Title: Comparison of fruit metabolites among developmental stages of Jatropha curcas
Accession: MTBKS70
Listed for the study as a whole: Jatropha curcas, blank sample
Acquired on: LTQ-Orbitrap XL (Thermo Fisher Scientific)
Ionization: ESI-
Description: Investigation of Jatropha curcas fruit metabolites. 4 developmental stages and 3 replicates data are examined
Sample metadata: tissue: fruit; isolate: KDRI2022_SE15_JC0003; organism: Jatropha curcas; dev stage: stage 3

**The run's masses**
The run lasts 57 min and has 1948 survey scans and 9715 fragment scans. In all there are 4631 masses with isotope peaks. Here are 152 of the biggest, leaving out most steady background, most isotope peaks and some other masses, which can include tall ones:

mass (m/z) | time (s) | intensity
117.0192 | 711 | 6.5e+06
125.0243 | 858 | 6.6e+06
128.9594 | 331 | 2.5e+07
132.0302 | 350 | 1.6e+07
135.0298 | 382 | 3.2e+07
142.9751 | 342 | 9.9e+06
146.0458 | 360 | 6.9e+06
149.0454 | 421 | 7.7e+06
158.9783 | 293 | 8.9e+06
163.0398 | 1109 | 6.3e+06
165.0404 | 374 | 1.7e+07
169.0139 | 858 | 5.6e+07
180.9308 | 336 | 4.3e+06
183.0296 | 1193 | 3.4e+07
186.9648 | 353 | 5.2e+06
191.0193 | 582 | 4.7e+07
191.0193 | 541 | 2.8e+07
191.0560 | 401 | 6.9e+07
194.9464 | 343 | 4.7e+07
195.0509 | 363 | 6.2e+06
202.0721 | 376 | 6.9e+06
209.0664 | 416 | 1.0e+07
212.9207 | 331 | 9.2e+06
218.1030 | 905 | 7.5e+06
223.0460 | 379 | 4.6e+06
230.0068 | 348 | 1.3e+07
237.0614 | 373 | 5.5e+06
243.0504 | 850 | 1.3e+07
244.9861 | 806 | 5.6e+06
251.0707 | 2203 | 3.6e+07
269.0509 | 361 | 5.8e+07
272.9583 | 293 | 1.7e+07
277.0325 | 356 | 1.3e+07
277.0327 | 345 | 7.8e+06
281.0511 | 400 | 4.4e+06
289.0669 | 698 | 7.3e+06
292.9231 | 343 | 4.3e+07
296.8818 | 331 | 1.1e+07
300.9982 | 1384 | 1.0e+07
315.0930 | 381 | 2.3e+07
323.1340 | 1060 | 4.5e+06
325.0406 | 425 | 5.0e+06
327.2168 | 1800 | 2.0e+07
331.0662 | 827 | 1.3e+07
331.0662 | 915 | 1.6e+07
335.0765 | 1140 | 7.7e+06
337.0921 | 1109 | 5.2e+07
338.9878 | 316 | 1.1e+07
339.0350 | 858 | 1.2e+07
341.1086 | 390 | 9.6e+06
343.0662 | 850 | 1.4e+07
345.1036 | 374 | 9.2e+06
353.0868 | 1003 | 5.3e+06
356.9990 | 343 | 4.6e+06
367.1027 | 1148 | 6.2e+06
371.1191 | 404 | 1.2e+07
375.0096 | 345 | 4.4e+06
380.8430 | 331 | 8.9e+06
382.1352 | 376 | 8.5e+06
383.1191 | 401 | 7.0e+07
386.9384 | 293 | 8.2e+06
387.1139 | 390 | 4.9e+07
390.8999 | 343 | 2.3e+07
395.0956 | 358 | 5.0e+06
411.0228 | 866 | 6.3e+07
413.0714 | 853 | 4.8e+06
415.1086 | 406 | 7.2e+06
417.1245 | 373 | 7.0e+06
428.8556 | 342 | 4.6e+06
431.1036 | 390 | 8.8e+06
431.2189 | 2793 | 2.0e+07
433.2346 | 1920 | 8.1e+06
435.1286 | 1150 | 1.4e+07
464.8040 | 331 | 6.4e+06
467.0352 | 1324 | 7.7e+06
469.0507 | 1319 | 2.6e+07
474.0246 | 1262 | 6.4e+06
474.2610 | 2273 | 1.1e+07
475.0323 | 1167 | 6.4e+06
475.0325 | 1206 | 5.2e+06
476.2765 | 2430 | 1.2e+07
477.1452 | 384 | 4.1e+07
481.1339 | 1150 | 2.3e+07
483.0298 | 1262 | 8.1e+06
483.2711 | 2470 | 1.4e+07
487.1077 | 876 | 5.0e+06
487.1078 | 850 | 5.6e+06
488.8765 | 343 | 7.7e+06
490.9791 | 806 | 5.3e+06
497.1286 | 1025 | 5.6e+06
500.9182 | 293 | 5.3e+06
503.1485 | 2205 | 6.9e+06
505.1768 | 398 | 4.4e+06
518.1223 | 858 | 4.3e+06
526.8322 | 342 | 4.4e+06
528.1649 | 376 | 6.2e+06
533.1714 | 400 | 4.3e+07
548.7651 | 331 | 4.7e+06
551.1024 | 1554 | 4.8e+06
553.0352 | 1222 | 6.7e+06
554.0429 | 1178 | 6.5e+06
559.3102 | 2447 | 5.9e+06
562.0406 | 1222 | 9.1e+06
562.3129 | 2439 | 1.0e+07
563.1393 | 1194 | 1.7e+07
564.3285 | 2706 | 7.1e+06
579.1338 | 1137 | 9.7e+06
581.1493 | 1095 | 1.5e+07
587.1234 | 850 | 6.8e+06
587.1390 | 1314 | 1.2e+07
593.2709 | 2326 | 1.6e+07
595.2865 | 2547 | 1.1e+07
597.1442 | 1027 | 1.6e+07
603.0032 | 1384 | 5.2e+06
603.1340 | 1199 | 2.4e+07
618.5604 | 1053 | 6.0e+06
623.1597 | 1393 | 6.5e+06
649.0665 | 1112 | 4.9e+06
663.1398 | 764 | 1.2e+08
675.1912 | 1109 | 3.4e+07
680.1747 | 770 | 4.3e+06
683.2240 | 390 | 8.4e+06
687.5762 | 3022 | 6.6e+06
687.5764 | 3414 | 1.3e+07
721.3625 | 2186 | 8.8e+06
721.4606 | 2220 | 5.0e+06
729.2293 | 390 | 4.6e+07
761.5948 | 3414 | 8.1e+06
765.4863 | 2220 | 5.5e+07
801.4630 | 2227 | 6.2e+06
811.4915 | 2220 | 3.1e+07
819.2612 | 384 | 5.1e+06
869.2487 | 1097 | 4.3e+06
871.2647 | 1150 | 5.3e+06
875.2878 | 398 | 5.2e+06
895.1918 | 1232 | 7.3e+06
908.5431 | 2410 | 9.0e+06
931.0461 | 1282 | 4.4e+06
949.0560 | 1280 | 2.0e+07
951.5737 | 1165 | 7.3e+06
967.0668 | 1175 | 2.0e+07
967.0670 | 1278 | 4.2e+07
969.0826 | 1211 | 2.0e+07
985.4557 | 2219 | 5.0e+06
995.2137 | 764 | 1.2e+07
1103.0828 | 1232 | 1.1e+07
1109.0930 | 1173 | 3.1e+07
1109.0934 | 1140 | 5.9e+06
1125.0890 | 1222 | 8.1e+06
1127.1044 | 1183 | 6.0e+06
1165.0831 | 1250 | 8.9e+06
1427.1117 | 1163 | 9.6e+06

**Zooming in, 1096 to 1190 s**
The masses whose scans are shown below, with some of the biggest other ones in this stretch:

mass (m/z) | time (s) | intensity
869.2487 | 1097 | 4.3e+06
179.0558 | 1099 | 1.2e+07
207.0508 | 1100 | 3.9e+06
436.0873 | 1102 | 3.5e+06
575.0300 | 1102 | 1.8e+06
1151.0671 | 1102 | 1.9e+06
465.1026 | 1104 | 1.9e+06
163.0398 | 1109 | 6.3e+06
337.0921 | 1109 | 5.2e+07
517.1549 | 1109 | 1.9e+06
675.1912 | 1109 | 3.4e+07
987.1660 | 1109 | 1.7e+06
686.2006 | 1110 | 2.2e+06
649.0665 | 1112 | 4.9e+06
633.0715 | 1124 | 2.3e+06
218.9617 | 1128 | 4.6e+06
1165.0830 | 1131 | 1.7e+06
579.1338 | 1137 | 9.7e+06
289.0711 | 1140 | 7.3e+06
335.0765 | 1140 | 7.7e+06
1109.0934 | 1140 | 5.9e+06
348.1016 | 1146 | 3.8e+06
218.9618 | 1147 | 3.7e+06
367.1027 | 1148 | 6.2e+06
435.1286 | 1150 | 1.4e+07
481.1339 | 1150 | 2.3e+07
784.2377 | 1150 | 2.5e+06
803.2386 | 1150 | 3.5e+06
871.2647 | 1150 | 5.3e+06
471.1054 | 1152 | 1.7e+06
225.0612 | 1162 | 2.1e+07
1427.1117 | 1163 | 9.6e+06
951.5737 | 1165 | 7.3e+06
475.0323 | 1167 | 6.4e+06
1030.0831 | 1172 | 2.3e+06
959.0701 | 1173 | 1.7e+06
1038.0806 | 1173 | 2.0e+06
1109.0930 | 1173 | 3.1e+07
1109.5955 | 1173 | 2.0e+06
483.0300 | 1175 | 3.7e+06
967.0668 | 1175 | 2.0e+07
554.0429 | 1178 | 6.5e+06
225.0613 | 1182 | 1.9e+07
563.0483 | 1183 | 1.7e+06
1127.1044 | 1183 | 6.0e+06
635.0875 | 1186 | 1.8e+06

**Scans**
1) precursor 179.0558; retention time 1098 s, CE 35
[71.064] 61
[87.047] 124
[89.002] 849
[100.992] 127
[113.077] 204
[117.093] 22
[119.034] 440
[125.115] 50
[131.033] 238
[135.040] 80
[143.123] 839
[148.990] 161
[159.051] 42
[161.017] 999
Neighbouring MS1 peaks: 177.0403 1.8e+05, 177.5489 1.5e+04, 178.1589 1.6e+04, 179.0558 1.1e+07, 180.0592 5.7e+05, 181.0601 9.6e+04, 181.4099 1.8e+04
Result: Precursor loses C2H4O2 to 119.034. Ion formula probably C6H11O6-. Another ion of the same compound would help confirm this. Much of the strong signal is not assigned to this ion.

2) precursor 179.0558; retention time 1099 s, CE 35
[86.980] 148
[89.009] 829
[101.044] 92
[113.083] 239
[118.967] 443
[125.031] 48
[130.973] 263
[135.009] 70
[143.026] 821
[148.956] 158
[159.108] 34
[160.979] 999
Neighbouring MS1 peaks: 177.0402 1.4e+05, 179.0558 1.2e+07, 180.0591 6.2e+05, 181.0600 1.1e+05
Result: Ion formula probably C6H11O6-. Another ion of the same compound would help confirm this. Much of the strong signal is not assigned to this ion.

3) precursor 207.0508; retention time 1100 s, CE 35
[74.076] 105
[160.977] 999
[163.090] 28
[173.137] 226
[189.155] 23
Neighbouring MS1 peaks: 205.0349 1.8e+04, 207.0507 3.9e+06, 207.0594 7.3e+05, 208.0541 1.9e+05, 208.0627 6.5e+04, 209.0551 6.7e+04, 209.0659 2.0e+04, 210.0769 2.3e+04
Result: Ion formula probably C7H11O7-. Another ion of the same compound would help confirm this. Much of the strong signal is not assigned to this ion.

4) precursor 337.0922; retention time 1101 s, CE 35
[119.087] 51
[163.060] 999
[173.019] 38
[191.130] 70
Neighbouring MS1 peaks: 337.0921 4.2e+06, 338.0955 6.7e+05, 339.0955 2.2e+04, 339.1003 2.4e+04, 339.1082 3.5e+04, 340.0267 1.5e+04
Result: Tentatively O=C(C=Cc1ccc(O)cc1)OC1CC(O)(C(=O)O)CC(O)C1O or a related isomer (C16H18O8, [M-H]-). This scan alone may not settle the call.
Candidates for C16H18O8 [M-H]-, with the chance of each:
- O=C(C=Cc1ccc(O)cc1)OC1CC(O)(C(=O)O)CC(O)C1O 0.29
- none of these 0.71

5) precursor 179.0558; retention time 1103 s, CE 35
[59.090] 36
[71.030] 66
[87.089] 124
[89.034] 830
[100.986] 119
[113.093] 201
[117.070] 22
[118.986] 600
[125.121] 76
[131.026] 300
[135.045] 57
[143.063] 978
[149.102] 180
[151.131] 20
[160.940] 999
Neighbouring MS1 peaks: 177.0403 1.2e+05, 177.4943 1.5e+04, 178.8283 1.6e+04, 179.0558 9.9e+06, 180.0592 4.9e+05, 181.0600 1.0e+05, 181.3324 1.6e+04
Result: Ion formula probably C6H11O6-. Another ion of the same compound would help confirm this. Much of the strong signal is not assigned to this ion.

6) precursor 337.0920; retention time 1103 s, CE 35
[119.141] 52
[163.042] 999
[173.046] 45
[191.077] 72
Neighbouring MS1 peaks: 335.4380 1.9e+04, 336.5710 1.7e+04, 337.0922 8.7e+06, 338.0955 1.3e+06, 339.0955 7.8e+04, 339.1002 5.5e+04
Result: Likely O=C(C=Cc1ccc(O)cc1)OC1CC(O)(C(=O)O)CC(O)C1O (C16H18O8, [M-H]-). Much of the strong signal is not assigned to this ion.

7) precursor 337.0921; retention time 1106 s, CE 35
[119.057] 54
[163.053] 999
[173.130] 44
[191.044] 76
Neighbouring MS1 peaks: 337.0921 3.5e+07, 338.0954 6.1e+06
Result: Ion formula C16H17O8-; adduct and structure open. This scan alone may not settle the call. Much of the strong signal is not assigned to this ion.

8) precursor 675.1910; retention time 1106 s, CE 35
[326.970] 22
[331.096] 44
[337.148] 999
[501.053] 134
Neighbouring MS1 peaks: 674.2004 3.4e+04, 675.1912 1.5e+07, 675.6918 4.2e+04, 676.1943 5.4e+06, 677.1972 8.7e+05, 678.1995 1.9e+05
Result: Tentatively O=C(C=Cc1ccc(O)cc1)OC1CC(O)(C(=O)O)CC(O)C1O or a related isomer (C16H18O8, [2M-H]-). Another ion of the same compound would help confirm this.

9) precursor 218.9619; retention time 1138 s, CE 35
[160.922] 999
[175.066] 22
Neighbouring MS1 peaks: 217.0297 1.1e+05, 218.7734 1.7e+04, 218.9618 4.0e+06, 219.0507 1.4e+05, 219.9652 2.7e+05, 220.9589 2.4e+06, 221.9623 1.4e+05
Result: Ion formula C8H5Cl2O3-; adduct and structure open. This scan alone may not settle the call. Much of the strong signal is not assigned to this ion.

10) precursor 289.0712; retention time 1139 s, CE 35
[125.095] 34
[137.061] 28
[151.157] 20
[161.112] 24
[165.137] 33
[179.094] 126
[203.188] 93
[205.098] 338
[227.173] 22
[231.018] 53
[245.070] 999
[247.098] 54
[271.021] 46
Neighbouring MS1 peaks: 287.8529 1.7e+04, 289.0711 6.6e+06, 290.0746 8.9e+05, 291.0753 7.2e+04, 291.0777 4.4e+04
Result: Ion formula probably C15H13O6-. This scan alone may not settle the call. Much of the strong signal is not assigned to this ion.

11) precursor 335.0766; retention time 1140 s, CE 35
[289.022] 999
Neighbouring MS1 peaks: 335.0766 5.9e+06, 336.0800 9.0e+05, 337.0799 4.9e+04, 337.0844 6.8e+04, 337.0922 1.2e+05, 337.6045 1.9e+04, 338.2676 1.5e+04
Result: Ion formula probably C16H15O8-. Another ion of the same compound would help confirm this. Much of the strong signal is not assigned to this ion.

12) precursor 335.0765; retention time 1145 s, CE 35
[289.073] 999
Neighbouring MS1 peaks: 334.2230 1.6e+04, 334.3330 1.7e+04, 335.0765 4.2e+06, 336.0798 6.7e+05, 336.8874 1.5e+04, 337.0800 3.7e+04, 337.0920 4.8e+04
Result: Precursor loses CH2O2 to 289.073. Ion formula probably C16H15O8-. Another ion of the same compound would help confirm this.

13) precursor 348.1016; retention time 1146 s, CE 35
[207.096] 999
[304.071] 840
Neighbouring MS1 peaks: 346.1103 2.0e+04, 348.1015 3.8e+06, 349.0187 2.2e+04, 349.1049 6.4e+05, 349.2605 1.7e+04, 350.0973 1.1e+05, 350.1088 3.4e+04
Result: Tentatively Ampicillin, CC1(C)SC2C(NC(=O)C(N)c3ccccc3)C(=O)N2C1C(=O)O or a related isomer (C16H19N3O4S, [M-H]-). This scan alone may not settle the call.

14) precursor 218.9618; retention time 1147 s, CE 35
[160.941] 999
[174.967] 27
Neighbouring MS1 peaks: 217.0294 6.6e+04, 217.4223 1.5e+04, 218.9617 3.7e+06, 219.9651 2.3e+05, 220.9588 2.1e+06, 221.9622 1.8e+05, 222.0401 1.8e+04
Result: Ion formula probably C8H5Cl2O3-. This scan alone may not settle the call. Much of the strong signal is not assigned to this ion.

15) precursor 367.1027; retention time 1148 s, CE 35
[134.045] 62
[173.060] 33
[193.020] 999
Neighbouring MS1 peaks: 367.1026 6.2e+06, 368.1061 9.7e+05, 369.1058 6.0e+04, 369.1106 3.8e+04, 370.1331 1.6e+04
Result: Ion formula C17H19O9-; adduct and structure open. This scan alone may not settle the call. Much of the strong signal is not assigned to this ion.

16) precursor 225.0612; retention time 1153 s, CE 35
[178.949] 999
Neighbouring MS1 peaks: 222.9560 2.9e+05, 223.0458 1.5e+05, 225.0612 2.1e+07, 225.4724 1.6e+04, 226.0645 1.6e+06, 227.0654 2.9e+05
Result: Ion formula probably C7H13O8-. Much of the strong signal is not assigned to this ion.

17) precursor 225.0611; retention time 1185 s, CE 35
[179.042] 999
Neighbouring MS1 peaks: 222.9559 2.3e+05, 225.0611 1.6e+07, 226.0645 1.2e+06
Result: Ion formula probably C7H13O8-. This scan alone may not settle the call. Much of the strong signal is not assigned to this ion.

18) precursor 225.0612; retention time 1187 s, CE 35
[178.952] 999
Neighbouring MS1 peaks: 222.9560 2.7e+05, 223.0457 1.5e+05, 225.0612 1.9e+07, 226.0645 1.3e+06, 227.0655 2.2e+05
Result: Ion formula probably C7H13O8-. This scan alone may not settle the call. Much of the strong signal is not assigned to this ion.

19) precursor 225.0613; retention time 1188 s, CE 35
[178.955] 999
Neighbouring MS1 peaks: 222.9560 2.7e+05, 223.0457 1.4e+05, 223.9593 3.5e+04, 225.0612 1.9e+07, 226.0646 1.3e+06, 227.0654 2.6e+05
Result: Ion formula probably C7H13O8-. This scan alone may not settle the call. Much of the strong signal is not assigned to this ion.

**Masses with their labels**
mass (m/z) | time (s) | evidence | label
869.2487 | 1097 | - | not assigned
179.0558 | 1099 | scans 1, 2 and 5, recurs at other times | tentatively C6H11O6- (the spectrum may be mixed) (perhaps background, or a peak's tail)
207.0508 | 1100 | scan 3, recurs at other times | tentatively C7H11O7- (the spectrum may be mixed) (perhaps background, or a peak's tail)
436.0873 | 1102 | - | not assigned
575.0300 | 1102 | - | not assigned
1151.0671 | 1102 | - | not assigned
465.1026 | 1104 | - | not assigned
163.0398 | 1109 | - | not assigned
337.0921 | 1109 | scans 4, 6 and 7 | likely O=C(C=Cc1ccc(O)cc1)OC1CC(O)(C(=O)O)CC(O)C1O, C16H18O8 [M-H]- (the spectrum may be mixed)
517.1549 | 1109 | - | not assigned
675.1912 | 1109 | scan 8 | tentatively O=C(C=Cc1ccc(O)cc1)OC1CC(O)(C(=O)O)CC(O)C1O or an isomer, C16H18O8 [2M-H]-
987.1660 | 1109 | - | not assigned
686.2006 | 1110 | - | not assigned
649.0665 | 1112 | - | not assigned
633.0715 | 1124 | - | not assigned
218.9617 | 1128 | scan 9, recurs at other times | probably C8H5Cl2O3- (the spectrum may be mixed) (perhaps background, or a peak's tail)
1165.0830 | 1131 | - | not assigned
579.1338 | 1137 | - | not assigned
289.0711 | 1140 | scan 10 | tentatively C15H13O6- (the spectrum may be mixed)
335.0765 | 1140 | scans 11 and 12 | tentatively C16H15O8- (the spectrum may be mixed)
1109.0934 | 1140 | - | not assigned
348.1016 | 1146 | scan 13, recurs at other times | tentatively Ampicillin or an isomer, C16H19N3O4S [M-H]- (perhaps background, or a peak's tail)
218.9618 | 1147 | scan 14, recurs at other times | tentatively C8H5Cl2O3- (the spectrum may be mixed) (perhaps background, or a peak's tail)
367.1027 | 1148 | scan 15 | probably C17H19O9- (the spectrum may be mixed)
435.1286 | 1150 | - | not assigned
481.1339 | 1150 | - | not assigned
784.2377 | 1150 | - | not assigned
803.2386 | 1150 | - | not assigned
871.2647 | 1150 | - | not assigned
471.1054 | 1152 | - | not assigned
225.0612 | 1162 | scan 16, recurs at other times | tentatively C7H13O8- (the spectrum may be mixed) (perhaps background, or a peak's tail)
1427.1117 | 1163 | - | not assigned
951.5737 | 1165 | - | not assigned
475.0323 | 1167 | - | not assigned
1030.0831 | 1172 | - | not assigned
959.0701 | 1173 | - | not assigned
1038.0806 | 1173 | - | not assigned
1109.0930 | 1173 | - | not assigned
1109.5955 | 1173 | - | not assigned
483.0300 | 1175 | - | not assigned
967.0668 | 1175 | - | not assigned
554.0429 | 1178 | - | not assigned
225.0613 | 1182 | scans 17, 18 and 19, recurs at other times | tentatively C7H13O8- (the spectrum may be mixed) (perhaps background, or a peak's tail)
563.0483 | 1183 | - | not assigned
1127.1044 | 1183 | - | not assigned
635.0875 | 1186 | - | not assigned